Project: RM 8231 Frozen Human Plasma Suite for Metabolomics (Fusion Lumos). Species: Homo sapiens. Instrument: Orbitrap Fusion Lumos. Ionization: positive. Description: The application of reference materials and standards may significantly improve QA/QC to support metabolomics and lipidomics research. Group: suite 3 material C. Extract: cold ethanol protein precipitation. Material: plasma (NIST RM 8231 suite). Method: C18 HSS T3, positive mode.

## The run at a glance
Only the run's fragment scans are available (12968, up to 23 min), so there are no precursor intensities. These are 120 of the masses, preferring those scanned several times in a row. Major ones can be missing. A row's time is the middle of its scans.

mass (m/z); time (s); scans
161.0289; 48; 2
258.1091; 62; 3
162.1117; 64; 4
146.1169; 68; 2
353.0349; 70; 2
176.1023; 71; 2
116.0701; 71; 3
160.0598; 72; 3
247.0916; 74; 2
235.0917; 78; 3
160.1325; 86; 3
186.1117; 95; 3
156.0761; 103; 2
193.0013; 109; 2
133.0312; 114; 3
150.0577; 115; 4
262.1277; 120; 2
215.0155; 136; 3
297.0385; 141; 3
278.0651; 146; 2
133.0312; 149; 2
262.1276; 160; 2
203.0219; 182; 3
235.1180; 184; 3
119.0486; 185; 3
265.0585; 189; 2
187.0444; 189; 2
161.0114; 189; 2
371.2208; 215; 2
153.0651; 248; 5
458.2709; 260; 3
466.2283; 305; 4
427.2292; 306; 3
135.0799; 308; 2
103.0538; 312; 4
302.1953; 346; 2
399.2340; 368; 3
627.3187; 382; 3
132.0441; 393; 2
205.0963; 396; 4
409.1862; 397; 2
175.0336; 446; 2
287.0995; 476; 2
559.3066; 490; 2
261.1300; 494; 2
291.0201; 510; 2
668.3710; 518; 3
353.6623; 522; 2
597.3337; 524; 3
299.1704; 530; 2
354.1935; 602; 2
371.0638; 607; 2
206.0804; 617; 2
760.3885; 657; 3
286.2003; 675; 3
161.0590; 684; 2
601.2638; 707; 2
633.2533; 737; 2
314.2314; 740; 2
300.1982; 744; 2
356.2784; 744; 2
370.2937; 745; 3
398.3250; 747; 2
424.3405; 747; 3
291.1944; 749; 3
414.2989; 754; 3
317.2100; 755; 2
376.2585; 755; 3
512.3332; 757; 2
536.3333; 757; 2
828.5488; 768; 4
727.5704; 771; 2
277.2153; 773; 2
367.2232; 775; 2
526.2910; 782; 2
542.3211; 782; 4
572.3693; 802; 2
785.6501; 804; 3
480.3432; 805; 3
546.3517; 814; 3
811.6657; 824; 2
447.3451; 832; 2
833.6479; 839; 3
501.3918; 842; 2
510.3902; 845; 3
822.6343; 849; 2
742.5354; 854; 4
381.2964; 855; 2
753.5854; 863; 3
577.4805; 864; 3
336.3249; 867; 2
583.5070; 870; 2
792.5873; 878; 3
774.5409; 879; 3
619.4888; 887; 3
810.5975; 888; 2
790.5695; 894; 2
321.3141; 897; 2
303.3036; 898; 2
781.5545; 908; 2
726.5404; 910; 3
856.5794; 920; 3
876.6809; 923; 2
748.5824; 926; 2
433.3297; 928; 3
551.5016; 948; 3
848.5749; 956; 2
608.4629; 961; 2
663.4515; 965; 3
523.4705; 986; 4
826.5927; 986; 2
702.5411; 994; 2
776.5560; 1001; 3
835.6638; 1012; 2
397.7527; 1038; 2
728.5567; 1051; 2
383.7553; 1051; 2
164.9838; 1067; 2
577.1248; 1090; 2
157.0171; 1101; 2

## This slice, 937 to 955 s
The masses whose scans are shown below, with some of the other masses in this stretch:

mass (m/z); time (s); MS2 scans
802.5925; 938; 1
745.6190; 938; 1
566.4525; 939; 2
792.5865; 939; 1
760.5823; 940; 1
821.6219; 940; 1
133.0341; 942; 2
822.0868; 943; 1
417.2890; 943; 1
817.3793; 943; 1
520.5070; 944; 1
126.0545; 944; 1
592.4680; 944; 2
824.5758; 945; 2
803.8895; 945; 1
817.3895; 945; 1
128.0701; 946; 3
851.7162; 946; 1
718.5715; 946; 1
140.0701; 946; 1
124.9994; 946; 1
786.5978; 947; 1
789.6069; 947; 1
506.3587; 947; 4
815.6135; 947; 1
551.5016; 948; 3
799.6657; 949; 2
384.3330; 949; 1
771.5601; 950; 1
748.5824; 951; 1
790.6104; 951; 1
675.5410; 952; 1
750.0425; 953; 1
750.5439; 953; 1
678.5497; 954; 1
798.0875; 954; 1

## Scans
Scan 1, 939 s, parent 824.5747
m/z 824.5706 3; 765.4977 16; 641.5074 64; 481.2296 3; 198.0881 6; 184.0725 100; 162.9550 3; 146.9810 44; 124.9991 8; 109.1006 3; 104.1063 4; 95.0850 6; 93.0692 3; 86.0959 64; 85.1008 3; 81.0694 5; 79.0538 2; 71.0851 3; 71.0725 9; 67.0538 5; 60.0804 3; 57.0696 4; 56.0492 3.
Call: Precursor loses C3H9N to 765.4977. Probably PC 38:5;O, C46H82NO9P, as [M+H]+. This scan alone may not settle the call.

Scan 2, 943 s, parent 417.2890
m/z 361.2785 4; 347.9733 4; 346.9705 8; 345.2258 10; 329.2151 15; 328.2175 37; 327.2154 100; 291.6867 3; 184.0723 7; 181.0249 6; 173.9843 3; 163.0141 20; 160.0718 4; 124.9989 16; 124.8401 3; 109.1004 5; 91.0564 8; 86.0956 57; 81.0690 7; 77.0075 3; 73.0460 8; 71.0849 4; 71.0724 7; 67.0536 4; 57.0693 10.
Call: Small ions: 86.0956 C5H12N+, 81.0690 C6H9+, 57.0693 C4H9+.

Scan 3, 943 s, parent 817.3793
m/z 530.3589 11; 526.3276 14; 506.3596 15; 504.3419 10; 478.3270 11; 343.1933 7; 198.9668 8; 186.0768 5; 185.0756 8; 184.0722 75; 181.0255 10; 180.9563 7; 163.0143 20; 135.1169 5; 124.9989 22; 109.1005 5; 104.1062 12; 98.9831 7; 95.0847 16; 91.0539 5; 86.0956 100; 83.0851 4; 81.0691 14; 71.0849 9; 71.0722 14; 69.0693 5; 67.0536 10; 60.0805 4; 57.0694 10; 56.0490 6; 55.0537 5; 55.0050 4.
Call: Small ions: 104.1062 C5H14NO+, 95.0847 C7H11+, 86.0956 C5H12N+, 81.0691 C6H9+, 57.0694 C4H9+.

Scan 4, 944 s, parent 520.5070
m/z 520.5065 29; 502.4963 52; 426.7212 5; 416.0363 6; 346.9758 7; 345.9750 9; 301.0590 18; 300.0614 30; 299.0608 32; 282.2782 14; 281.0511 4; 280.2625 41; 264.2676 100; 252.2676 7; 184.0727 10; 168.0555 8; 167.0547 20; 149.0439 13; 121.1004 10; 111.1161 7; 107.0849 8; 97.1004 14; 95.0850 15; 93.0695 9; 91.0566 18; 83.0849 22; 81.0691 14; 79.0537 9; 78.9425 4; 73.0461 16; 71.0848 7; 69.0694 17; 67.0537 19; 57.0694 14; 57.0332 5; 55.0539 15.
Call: Fragments: 280.2625 C18H34NO+, 264.2676 C18H34N+. The fragments point to ceramide: Cer 18:1;O2/16:0, C34H67NO3, [M+H-H2O]+.

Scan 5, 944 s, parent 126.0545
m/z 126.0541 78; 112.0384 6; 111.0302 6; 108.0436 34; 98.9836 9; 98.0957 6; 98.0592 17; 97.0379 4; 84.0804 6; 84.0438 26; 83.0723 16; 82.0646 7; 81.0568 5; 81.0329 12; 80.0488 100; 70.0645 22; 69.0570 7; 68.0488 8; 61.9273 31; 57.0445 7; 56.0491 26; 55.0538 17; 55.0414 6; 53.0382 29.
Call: Peaks explained: 108.0436 C6H6NO+, 80.0488 C5H6N+, 53.0382 C4H5+. Composition C6H8NO2+; not identified further.

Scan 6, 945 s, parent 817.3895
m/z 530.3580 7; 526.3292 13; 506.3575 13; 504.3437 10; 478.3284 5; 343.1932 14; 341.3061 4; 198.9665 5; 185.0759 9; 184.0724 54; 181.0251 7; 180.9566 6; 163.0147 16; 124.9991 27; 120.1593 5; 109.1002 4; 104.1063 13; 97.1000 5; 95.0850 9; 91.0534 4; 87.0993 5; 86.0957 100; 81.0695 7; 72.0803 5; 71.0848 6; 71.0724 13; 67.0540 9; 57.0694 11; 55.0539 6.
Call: Small ions: 104.1063 C5H14NO+, 95.0850 C7H11+, 86.0957 C5H12N+, 67.0540 C5H7+, 57.0694 C4H9+.

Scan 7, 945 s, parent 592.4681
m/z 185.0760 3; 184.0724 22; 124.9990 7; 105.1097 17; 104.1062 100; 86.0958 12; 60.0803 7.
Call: Characteristic ions: 184.0724 phosphocholine head group, 104.1062 choline. LPC O-24:1, C32H66NO6P, [M+H]+ (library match). Double-bond position and branching are not determined.

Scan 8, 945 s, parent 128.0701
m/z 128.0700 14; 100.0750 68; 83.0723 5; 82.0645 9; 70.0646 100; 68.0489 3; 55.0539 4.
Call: Assigned product ions: 100.0750 C5H10NO+, 70.0646 C4H8N+. Composition C6H10NO2+; not identified further.

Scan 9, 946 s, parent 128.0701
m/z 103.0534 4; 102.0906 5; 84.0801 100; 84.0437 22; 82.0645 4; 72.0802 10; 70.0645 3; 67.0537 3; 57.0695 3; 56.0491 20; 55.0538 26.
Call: Assigned product ions: 84.0801 C5H10N+, 84.0437 C4H6NO+, 82.0645 C5H8N+, 72.0802 C4H10N+, 56.0491 C3H6N+, 55.0538 C4H7+. Composition C6H10NO2+; not identified further.

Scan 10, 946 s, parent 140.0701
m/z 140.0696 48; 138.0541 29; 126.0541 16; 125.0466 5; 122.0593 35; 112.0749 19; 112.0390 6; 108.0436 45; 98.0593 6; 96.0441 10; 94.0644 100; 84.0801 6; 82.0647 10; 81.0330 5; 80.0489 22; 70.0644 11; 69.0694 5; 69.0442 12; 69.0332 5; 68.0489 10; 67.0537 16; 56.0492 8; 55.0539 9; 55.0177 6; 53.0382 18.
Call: Peaks explained: 122.0593 C7H8NO+, 112.0749 C6H10NO+, 108.0436 C6H6NO+, 94.0644 C6H8N+, 80.0489 C5H6N+, 53.0382 C4H5+. Composition C7H10NO2+; not identified further.

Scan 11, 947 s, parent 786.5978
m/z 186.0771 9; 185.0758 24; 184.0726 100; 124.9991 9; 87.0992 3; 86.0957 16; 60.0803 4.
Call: Assigned product ions: 184.0726 C5H15NO4P+, 124.9991 C2H6O4P+, 86.0957 C5H12N+. Fragments are those of a phosphatidylcholine. Mass fits PC 36:2, C44H84NO8P, as [M+H]+.

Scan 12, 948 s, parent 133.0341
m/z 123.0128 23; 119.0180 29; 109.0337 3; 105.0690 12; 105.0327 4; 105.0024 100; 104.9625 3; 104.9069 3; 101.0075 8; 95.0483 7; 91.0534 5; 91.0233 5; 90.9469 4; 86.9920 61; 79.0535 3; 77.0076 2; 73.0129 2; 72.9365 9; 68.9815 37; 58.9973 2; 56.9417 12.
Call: Reads as magnesium adduct ion (MgC3H9O4+).

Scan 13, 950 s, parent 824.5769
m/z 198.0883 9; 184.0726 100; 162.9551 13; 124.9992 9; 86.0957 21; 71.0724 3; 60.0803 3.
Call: Fragments: 184.0726 C5H15NO4P+, 86.0957 C5H12N+. Lipid PC 38:5;O (C46H82NO9P, [M+H]+); chains and positions are not fixed.

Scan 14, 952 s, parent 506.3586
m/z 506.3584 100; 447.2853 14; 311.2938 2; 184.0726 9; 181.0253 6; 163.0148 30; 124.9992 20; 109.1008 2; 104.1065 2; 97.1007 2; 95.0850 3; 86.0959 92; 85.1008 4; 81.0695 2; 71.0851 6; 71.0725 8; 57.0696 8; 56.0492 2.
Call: Fragments: 184.0726 C5H15NO4P+, 181.0253 C5H10O5P+, 163.0148 C5H8O4P+, 124.9992 C2H6O4P+, 86.0959 C5H12N+, 57.0696 C4H9+. Composition C26H53NO6P+; not identified further.

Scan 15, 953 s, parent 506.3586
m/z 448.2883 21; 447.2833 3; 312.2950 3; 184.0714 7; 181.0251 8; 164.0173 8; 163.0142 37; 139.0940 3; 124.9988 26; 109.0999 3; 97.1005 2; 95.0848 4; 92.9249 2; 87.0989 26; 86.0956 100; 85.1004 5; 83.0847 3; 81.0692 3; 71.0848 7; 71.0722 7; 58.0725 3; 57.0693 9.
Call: Fragment formulas: 163.0142 C5H8O4P+, 124.9988 C2H6O4P+, 86.0956 C5H12N+. Composition C26H53NO6P+; not identified further. Likely class: Glycerophospholipids.

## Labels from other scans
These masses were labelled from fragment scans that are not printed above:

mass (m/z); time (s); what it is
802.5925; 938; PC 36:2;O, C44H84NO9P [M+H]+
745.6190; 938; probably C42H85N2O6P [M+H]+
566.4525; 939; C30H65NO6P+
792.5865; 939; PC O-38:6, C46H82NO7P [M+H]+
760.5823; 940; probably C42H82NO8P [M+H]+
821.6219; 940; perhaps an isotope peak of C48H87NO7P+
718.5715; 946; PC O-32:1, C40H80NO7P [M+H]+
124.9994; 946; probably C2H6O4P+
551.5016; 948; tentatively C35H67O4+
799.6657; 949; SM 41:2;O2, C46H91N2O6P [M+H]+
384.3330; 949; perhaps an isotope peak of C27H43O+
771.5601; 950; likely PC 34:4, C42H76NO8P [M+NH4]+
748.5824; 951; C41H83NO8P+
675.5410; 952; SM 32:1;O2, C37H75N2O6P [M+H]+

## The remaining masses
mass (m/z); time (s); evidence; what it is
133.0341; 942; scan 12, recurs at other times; probably a magnesium adduct ion (perhaps background, or a peak's tail)
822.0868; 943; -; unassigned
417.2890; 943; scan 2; unassigned
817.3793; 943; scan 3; unassigned
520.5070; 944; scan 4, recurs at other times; Cer 18:1;O2/16:0, C34H67NO3 [M+H-H2O]+ (perhaps background, or a peak's tail)
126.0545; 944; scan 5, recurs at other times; C6H8NO2+ (perhaps background, or a peak's tail)
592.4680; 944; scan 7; putatively LPC O-24:1, C32H66NO6P [M+H]+
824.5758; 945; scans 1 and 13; likely PC 38:5;O, C46H82NO9P [M+H]+
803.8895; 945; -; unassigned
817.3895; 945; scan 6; unassigned
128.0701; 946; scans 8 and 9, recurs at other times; C6H10NO2+ (perhaps background, or a peak's tail)
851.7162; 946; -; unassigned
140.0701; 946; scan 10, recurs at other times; C7H10NO2+ (perhaps background, or a peak's tail)
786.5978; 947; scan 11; PC 36:2, C44H84NO8P [M+H]+
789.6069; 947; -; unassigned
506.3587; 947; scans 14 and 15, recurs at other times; C26H53NO6P+ (perhaps background, or a peak's tail)
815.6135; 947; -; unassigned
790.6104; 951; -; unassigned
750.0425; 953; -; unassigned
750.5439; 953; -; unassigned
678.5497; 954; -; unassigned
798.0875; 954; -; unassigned